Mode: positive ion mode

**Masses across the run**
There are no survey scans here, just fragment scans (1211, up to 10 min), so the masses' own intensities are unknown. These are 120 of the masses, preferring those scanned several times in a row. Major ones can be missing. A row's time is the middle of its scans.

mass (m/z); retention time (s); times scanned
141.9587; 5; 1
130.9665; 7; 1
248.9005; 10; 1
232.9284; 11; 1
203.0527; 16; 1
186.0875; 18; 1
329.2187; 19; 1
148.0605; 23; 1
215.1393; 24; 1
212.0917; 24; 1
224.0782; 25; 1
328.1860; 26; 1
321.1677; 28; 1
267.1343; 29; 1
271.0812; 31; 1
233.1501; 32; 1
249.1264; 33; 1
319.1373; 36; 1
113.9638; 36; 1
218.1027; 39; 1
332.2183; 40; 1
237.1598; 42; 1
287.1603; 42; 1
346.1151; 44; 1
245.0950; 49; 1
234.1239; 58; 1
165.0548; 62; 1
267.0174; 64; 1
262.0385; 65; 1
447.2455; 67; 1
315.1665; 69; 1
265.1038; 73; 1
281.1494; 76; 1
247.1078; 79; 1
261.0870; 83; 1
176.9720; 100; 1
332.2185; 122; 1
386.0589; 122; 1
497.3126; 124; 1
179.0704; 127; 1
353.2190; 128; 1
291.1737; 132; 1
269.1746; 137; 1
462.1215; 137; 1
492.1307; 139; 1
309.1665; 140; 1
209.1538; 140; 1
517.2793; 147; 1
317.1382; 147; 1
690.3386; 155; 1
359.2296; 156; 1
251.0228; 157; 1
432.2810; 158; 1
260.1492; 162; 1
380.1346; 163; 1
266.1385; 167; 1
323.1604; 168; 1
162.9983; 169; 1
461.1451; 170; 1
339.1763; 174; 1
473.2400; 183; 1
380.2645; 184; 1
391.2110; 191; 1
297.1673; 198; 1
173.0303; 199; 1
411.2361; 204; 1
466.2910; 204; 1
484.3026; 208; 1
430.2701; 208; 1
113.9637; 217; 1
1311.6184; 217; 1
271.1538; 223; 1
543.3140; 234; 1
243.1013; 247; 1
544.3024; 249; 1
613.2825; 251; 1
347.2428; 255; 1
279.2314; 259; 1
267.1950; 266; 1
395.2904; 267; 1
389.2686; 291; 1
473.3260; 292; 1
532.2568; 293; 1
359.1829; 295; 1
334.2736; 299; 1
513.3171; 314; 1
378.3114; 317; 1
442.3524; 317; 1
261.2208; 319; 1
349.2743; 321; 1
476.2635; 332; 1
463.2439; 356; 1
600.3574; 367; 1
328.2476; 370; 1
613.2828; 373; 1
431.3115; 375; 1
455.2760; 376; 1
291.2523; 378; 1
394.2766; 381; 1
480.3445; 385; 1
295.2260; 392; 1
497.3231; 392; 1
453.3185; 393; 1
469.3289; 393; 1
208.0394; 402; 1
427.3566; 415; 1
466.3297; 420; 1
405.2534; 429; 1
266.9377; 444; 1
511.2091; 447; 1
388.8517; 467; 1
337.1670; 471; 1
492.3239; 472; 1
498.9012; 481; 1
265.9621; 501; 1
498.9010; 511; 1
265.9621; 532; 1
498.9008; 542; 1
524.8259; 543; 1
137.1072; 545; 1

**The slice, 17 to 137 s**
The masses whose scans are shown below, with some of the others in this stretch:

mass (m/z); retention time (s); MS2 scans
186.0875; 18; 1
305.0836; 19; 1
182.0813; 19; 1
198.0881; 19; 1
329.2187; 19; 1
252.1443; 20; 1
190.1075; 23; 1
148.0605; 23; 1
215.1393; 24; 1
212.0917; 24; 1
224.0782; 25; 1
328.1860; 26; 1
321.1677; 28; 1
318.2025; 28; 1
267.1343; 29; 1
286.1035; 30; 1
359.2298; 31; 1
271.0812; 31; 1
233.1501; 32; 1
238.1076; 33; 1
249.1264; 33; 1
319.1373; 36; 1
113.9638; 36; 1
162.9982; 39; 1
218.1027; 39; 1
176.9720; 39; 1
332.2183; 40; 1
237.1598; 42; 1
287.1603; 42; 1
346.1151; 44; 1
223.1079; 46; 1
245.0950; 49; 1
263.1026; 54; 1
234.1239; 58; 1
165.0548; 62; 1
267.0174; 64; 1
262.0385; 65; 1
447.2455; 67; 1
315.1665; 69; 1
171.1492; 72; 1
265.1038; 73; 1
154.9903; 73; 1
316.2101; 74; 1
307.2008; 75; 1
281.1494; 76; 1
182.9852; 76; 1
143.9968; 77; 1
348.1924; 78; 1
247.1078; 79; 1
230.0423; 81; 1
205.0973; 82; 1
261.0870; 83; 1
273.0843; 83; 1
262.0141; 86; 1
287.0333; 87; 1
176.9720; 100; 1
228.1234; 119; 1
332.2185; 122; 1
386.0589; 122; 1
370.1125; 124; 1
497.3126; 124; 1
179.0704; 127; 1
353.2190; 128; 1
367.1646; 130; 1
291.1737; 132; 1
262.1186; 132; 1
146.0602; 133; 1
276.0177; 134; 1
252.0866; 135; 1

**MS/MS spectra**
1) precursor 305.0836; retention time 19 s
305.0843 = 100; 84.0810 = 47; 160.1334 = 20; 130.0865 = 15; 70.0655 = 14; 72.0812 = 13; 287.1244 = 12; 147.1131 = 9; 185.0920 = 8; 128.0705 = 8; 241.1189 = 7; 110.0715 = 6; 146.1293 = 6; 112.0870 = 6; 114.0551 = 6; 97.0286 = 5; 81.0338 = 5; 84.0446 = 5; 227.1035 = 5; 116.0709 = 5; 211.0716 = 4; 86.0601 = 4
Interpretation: Tentative composition C11H14N4NaO5+. A better scan would help confirm this.
Peaks: m/z 305.0843 C11H14N4NaO5+ precursor | m/z 211.0716 C9H11N2O4+ (C2H3N2NaO lost) | m/z 185.0920 C8H13N2O3+ | m/z 130.0865 C6H12NO2+ | m/z 128.0705 C6H10NO2+ | m/z 116.0709 C5H10NO2+ | m/z 114.0551 C5H8NO2+ | m/z 112.0870 C5H10N3+ | m/z 110.0715 C5H8N3+ | m/z 97.0286 C5H5O2+ | m/z 86.0601 C4H8NO+ | m/z 84.0810 C5H10N+ | m/z 84.0446 C4H6NO+ | m/z 81.0338 C5H5O+ | m/z 72.0812 C4H10N+ | m/z 70.0655 C4H8N+

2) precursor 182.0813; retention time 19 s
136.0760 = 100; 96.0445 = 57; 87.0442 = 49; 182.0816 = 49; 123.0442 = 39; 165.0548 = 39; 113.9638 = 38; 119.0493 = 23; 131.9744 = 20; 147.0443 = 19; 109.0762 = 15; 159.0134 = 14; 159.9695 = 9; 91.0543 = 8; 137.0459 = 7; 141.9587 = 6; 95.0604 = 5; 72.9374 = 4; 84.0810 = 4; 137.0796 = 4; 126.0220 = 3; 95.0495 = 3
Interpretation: [M+H]+ of C9H11NO3; best candidate, uncertain: Tyrosine, NC(Cc1ccc(O)cc1)C(=O)O.
Possible structures for C9H11NO3 [M+H]+ (probability): 0.67 Tyrosine, NC(Cc1ccc(O)cc1)C(=O)O | 0.33 none of these
Peaks: m/z 182.0816 C9H12NO3+ precursor | m/z 165.0548 C9H9O3+ (NH3 lost) | m/z 147.0443 C9H7O2+ (H2O + NH3 lost) | m/z 136.0760 C8H10NO+ (CH2O2 lost) | m/z 123.0442 C7H7O2+ (C2H5NO lost) | m/z 119.0493 C8H7O+ (CH5NO2 lost) | m/z 96.0445 C5H6NO+ (C4H6O2 lost) | m/z 91.0543 C7H7+ (C2H5NO3 lost) | m/z 87.0442 C4H7O2+ (C5H5NO lost)

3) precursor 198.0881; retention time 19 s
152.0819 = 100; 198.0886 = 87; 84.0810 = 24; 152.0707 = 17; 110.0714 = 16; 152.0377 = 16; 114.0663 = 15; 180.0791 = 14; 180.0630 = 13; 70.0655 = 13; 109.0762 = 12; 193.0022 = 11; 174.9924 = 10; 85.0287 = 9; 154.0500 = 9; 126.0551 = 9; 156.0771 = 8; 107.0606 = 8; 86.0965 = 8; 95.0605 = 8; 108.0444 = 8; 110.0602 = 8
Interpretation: [M+H]+ of C8H11N3O3; best candidate, uncertain: N-Acetylhistidine, CC(=O)NC(Cc1cnc[nH]1)C(=O)O. Likely class: Carboxylic acids and derivatives.
Possible structures for C8H11N3O3 [M+H]+ (probability): 0.70 N-Acetylhistidine, CC(=O)NC(Cc1cnc[nH]1)C(=O)O | 0.30 none of these
Peaks: m/z 198.0886 C8H12N3O3+ precursor | m/z 156.0771 C6H10N3O2+ (C2H2O lost) | m/z 154.0500 C7H8NO3+ (CH4N2 lost) | m/z 152.0819 C7H10N3O+ (CH2O2 lost) | m/z 126.0551 C6H8NO2+ (C2H4N2O lost) | m/z 114.0663 C4H8N3O+ (C4H4O2 lost) | m/z 110.0714 C5H8N3+ (C3H4O3 lost) | m/z 110.0602 C6H8NO+ (C2H4N2O2 lost) | m/z 109.0762 C6H9N2+ (C2H3NO3 lost) | m/z 108.0444 C6H6NO+ (C2H6N2O2 lost) | m/z 107.0606 C6H7N2+ (C2H5NO3 lost) | m/z 95.0605 C5H7N2+ | m/z 86.0965 C5H12N+ | m/z 85.0287 C4H5O2+ | m/z 84.0810 C5H10N+ | m/z 70.0655 C4H8N+

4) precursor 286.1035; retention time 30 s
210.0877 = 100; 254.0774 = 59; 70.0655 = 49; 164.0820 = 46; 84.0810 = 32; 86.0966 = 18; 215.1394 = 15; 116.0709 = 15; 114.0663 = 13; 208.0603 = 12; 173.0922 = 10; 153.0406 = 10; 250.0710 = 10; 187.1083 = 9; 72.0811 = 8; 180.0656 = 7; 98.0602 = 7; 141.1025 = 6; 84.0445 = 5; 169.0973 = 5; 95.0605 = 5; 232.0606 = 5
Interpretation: Mass differences fit CH4O to 254.0774. Ranked ion formulas (unconfirmed): C11H16N3O6+, score 0.54. If right, neutral C11H15N3O6, [M+H]+. If C11H16N3O6+: fragments: 254.0774 C10H12N3O5+, 210.0877 C9H12N3O3+, 208.0603 C10H10NO4+, 187.1083 C8H15N2O3+, 180.0656 C9H10NO3+, 173.0922 C7H13N2O3+, 169.0973 C8H13N2O2+, 164.0820 C8H10N3O+, 141.1025 C7H13N2O+, 116.0709 C5H10NO2+, 114.0663 C4H8N3O+, 98.0602 C5H8NO+, 95.0605 C5H7N2+, 86.0966 C5H12N+, 84.0810 C5H10N+, 84.0445 C4H6NO+, 72.0811 C4H10N+, 70.0655 C4H8N+. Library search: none.

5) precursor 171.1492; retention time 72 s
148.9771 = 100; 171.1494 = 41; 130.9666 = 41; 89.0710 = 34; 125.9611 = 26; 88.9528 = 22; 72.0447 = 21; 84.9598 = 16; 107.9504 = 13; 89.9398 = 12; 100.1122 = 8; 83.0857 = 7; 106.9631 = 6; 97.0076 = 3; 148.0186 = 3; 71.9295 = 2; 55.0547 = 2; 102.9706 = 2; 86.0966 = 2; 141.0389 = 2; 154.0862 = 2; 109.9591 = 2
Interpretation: Tentative composition C9H19N2O+. Much of the strong signal is not assigned to this ion.

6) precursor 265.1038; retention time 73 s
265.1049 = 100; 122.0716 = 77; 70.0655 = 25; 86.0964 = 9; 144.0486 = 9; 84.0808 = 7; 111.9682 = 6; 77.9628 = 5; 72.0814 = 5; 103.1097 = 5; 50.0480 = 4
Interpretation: Small ions: 72.0814 C4H10N+, 70.0655 C4H8N+. Commonly read as 70.0655 (proline immonium), though other structures fit. No formula scored well. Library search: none.

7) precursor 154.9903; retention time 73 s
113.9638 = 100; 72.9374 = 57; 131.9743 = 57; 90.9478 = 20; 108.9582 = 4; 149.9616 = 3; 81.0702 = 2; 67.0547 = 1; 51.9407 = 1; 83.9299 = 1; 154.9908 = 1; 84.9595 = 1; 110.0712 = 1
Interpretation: Reads as inorganic or metal-containing ion.

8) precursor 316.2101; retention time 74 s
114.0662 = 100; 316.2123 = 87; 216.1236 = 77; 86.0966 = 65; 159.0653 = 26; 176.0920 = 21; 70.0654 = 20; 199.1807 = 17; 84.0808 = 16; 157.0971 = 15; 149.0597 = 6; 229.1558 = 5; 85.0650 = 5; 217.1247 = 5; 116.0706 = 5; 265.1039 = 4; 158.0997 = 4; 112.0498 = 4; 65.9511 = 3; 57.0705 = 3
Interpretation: C16H30NO5+; most likely C16H29NO5 as [M+H]+. No structure assigned.
Possible structures for C16H29NO5 [M+H]+ (probability): 0.38 COC(=O)CCC(=O)OCCN1C(C)(C)CC(O)CC1(C)C | 0.13 C=C(CC(=O)OC)OOCCN1C(C)(C)CC(O)CC1(C)C | 0.04 CC1(C)CC(O)CC(C)(C)N1CCOC(=O)CCCC(=O)O (in silico) | 0.45 none of these
Peaks: m/z 316.2123 C16H30NO5+ precursor | m/z 216.1236 C10H18NO4+ | m/z 176.0920 C7H14NO4+ | m/z 159.0653 C7H11O4+ | m/z 149.0597 C9H9O2+ | m/z 86.0966 C5H12N+ | m/z 85.0650 C5H9O+ | m/z 84.0808 C5H10N+ | m/z 70.0654 C4H8N+

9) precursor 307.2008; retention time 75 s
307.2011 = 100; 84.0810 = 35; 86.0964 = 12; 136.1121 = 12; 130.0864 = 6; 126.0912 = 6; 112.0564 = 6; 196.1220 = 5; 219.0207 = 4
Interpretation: C17H27N2O3+; most likely C17H26N2O3 as [M+H]+. No structure assigned. A better scan would help confirm this.
Possible structures for C17H26N2O3 [M+H]+ (probability): 0.11 CC(=O)NC(CCCCNCCCc1ccccc1)C(=O)O (in silico) | 0.89 none of these
Peaks: m/z 307.2011 C17H27N2O3+ precursor | m/z 136.1121 C9H14N+ | m/z 130.0864 C6H12NO2+ | m/z 126.0912 C7H12NO+ | m/z 86.0964 C5H12N+ | m/z 84.0810 C5H10N+

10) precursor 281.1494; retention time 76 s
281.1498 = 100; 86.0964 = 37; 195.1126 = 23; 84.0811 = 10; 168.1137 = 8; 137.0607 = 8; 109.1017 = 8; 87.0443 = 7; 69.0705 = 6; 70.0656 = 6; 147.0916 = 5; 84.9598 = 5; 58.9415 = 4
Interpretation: Tentative composition C14H21N2O4+.
Peaks: m/z 281.1498 C14H21N2O4+ precursor | m/z 195.1126 C10H15N2O2+ (C4H6O2 lost) | m/z 147.0916 C9H11N2+ | m/z 137.0607 C8H9O2+ | m/z 109.1017 C8H13+ | m/z 87.0443 C4H7O2+ | m/z 86.0964 C5H12N+ | m/z 84.0811 C5H10N+ | m/z 70.0656 C4H8N+ | m/z 69.0705 C5H9+

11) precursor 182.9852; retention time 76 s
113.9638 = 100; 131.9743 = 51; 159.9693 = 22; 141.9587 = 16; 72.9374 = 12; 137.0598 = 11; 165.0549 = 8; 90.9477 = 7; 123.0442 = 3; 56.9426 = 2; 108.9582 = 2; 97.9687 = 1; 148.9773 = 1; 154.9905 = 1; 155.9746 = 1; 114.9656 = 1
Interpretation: Reads as inorganic or metal-containing ion.

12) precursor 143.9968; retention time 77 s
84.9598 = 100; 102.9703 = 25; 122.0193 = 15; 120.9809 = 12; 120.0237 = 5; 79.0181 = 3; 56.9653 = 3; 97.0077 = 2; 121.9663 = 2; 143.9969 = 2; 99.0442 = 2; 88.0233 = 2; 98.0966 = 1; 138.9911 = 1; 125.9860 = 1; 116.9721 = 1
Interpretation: Reads as inorganic or metal-containing ion.

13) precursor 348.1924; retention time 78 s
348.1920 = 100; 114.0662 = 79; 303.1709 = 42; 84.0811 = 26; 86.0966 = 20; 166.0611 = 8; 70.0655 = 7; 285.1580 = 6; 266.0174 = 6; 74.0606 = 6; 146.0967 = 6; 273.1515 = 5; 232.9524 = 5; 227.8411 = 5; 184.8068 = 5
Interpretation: Mass differences fit CH3NO to 303.1709. Ranked ion formulas (unconfirmed): C18H26N3O4+, score 0.63. If right, neutral C18H25N3O4, [M+H]+. If C18H26N3O4+: assigned ions: 303.1709 C17H23N2O3+, 166.0611 C7H8N3O2+, 146.0967 C10H12N+, 114.0662 C4H8N3O+, 86.0966 C5H12N+, 84.0811 C5H10N+, 74.0606 C3H8NO+, 70.0655 C4H8N+. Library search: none.

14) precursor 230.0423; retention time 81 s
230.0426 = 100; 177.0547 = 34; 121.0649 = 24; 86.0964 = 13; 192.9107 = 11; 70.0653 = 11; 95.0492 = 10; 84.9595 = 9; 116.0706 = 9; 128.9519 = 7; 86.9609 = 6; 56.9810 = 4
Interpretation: Ion formula C10H9NNaO4+; adduct and structure open. This ion alone may not settle the call.

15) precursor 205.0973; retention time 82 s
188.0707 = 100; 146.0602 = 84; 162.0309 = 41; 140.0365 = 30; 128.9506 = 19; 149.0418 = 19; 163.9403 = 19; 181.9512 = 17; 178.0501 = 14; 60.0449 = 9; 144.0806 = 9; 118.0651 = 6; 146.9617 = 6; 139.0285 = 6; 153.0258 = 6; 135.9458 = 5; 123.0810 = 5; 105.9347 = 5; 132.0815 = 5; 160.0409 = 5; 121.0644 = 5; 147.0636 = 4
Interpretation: [M+H]+ of C11H12N2O2; best candidate, uncertain: Tryptophan, NC(Cc1c[nH]c2ccccc12)C(=O)O.
Possible structures for C11H12N2O2 [M+H]+ (probability): 0.51 Tryptophan, NC(Cc1c[nH]c2ccccc12)C(=O)O | 0.49 none of these
Peaks: m/z 188.0707 C11H10NO2+ (NH3 lost) | m/z 146.0602 C9H8NO+ (C2H5NO lost) | m/z 144.0806 C10H10N+ (CH3NO2 lost) | m/z 132.0815 C9H10N+ (C2H3NO2 lost) | m/z 123.0810 C8H11O+ (C3H2N2O lost) | m/z 121.0644 C8H9O+ (C3H4N2O lost) | m/z 118.0651 C8H8N+ (C3H5NO2 lost) | m/z 60.0449 C2H6NO+

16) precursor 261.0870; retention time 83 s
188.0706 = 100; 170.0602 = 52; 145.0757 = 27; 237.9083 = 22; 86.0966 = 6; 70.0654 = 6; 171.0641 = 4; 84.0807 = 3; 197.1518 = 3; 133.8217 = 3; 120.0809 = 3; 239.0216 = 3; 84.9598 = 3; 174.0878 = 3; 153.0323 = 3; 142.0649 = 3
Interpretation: [M+H]+ of C13H12N2O4, probably O=C(O)C1Cc2c([nH]c3ccccc23)C(C(=O)O)N1.
Possible structures for C13H12N2O4 [M+H]+ (probability): 0.71 O=C(O)C1Cc2c([nH]c3ccccc23)C(C(=O)O)N1 | 0.29 none of these
Peaks: m/z 188.0706 C11H10NO2+ (C2H3NO2 lost) | m/z 170.0602 C11H8NO+ (C2H5NO3 lost) | m/z 145.0757 C9H9N2+ | m/z 70.0654 C4H8N+

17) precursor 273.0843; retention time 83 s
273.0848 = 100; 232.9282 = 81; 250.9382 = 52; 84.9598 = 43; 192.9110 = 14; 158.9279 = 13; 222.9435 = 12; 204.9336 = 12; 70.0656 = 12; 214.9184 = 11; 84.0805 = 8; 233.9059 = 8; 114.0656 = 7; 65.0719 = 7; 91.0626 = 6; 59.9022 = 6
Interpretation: Reads as inorganic or metal-containing ion. A better scan would help confirm this.

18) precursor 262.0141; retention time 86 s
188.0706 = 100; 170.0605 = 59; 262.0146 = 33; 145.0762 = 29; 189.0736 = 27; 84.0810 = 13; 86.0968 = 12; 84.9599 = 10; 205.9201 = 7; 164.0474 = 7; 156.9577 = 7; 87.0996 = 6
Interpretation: No formula scored well. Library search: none.

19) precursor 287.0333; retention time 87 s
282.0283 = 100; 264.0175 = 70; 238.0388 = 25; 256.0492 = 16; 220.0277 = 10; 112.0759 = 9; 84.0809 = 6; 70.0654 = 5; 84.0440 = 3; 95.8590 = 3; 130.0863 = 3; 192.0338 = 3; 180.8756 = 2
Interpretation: Small ions: 112.0759 C6H10NO+, 84.0809 C5H10N+, 70.0654 C4H8N+. No formula scored well. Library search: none.

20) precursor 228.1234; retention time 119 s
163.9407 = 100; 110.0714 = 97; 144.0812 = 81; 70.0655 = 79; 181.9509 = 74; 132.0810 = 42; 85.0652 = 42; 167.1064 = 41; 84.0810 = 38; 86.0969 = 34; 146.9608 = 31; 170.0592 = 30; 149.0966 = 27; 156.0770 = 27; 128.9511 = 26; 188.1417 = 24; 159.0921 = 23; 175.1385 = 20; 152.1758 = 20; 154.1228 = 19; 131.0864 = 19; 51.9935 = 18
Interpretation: Tentative composition C11H18NO4+. A better scan would help confirm this.

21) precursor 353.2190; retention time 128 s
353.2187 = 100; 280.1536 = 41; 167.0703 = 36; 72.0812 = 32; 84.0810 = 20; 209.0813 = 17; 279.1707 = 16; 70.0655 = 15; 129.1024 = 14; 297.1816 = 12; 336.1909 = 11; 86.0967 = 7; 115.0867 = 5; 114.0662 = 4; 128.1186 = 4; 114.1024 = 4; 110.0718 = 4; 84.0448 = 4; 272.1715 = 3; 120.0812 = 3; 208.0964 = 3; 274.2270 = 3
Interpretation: Tentative composition C17H29N4O4+. This ion alone may not settle the call.
Peaks: m/z 353.2187 C17H29N4O4+ precursor | m/z 336.1909 C17H26N3O4+ (NH3 lost) | m/z 297.1816 C15H25N2O4+ (C2H4N2 lost) | m/z 280.1536 C15H22NO4+ (C2H7N3 lost) | m/z 279.1707 C15H23N2O3+ (C2H6N2O lost) | m/z 209.0813 C11H13O4+ | m/z 208.0964 C11H14NO3+ | m/z 167.0703 C9H11O3+ | m/z 129.1024 C6H13N2O+ | m/z 128.1186 C6H14N3+ | m/z 120.0812 C8H10N+ | m/z 115.0867 C5H11N2O+ | m/z 114.1024 C5H12N3+ | m/z 114.0662 C4H8N3O+ | m/z 110.0718 C5H8N3+ | m/z 86.0967 C5H12N+ | m/z 84.0810 C5H10N+ | m/z 84.0448 C4H6NO+ | m/z 72.0812 C4H10N+ | m/z 70.0655 C4H8N+

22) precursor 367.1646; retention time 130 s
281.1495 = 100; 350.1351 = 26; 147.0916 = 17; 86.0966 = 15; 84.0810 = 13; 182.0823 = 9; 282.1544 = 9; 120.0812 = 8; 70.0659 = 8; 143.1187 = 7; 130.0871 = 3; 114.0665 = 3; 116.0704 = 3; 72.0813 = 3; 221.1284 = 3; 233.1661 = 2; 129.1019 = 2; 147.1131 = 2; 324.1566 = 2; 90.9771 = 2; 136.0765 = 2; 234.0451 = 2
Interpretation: Precursor ion composition C21H23N2O4+; no structure assigned.
Peaks: m/z 182.0823 C9H12NO3+ | m/z 147.0916 C9H11N2+ | m/z 143.1187 C7H15N2O+ | m/z 120.0812 C8H10N+ | m/z 86.0966 C5H12N+ | m/z 84.0810 C5H10N+ | m/z 70.0659 C4H8N+

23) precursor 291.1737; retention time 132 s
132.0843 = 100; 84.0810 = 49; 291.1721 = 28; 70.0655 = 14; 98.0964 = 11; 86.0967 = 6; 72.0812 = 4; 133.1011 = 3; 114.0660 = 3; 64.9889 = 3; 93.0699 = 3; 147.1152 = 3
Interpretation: C13H27N2O3S+; most likely C13H26N2O3S as [M+H]+. No structure assigned. Likely class: Carboxylic acids and derivatives.
Peaks: m/z 291.1721 C13H27N2O3S+ precursor | m/z 132.0843 C6H14NS+ | m/z 98.0964 C6H12N+ | m/z 86.0967 C5H12N+ | m/z 84.0810 C5H10N+ | m/z 70.0655 C4H8N+

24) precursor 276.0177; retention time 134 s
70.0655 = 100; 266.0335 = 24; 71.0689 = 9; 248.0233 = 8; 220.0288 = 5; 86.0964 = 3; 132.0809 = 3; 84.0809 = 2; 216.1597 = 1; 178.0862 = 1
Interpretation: Small ions: 70.0655 C4H8N+. Commonly read as 70.0655 (proline immonium), though other structures fit. Ranked ion formulas (unconfirmed): C9H10NO7S+, score 0.34. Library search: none.

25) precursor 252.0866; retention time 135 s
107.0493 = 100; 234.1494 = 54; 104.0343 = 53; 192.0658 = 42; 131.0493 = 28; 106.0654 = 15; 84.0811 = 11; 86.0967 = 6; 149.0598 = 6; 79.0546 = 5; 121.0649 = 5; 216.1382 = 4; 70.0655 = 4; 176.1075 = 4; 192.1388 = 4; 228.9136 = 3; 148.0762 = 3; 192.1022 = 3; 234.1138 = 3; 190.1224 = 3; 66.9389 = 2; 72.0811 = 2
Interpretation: C12H14NO5+; most likely C12H13NO5 as [M+H]+. No structure assigned.
Possible structures for C12H13NO5 [M+H]+ (probability): 0.17 O=C(O)CC(=O)NC(CC(=O)O)c1ccccc1 (in silico) | 0.83 none of these
Peaks: m/z 192.0658 C10H10NO3+ (C2H4O2 lost) | m/z 149.0598 C9H9O2+ | m/z 131.0493 C9H7O+ | m/z 121.0649 C8H9O+ | m/z 107.0493 C7H7O+ | m/z 106.0654 C7H8N+ | m/z 104.0343 C3H6NO3+ | m/z 84.0811 C5H10N+ | m/z 79.0546 C6H7+ | m/z 70.0655 C4H8N+

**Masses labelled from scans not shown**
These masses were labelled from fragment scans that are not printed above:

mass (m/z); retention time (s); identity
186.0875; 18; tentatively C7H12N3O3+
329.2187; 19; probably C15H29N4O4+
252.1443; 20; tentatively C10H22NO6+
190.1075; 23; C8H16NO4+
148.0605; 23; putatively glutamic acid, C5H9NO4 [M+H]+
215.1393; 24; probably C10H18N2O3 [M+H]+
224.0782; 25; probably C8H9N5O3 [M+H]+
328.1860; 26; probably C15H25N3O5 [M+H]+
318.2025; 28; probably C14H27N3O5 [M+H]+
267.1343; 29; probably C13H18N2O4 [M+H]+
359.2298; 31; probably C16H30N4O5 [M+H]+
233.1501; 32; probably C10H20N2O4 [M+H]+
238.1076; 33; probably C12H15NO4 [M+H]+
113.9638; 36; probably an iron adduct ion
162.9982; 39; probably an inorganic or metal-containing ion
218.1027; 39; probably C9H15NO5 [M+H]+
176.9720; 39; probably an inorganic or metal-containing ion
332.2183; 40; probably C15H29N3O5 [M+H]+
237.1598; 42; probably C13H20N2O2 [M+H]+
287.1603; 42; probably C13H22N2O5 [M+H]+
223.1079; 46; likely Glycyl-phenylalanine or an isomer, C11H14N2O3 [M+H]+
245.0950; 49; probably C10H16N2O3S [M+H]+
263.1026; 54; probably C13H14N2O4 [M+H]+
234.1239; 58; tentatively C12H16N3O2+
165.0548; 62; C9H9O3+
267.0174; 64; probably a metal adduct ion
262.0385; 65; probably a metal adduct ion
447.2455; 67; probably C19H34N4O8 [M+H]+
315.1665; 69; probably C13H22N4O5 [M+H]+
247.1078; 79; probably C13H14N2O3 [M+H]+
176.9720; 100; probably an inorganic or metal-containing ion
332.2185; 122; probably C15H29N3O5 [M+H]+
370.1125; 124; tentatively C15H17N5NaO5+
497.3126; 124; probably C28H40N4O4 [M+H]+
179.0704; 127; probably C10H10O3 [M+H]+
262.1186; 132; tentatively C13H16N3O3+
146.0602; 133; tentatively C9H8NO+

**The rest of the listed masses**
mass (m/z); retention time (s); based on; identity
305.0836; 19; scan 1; tentatively C11H14N4NaO5+
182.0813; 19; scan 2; tentatively Tyrosine, C9H11NO3 [M+H]+
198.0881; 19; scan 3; tentatively N-Acetylhistidine, C8H11N3O3 [M+H]+
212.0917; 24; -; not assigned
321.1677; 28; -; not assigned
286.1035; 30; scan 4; not assigned
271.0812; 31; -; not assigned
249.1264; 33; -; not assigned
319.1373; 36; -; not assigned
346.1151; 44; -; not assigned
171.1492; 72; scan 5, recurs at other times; tentatively C9H19N2O+ (the spectrum may be mixed) (perhaps background, or a peak's tail)
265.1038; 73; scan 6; not assigned
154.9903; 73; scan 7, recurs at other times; probably an inorganic or metal-containing ion (perhaps background, or a peak's tail)
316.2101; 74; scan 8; probably C16H29NO5 [M+H]+
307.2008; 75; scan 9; probably C17H26N2O3 [M+H]+
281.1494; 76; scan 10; tentatively C14H21N2O4+
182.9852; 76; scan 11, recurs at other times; probably an inorganic or metal-containing ion (perhaps background, or a peak's tail)
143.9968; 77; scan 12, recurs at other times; probably an inorganic or metal-containing ion (perhaps background, or a peak's tail)
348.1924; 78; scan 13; not assigned
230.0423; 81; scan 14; probably C10H9NNaO4+
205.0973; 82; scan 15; tentatively Tryptophan, C11H12N2O2 [M+H]+
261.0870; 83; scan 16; likely O=C(O)C1Cc2c([nH]c3ccccc23)C(C(=O)O)N1, C13H12N2O4 [M+H]+
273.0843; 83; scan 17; probably an inorganic or metal-containing ion
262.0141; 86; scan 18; not assigned
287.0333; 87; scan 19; not assigned
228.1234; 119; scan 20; tentatively C11H18NO4+
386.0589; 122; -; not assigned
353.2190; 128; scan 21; tentatively C17H29N4O4+
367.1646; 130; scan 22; C21H23N2O4+
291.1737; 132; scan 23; probably C13H26N2O3S [M+H]+
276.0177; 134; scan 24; not assigned
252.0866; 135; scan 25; probably C12H13NO5 [M+H]+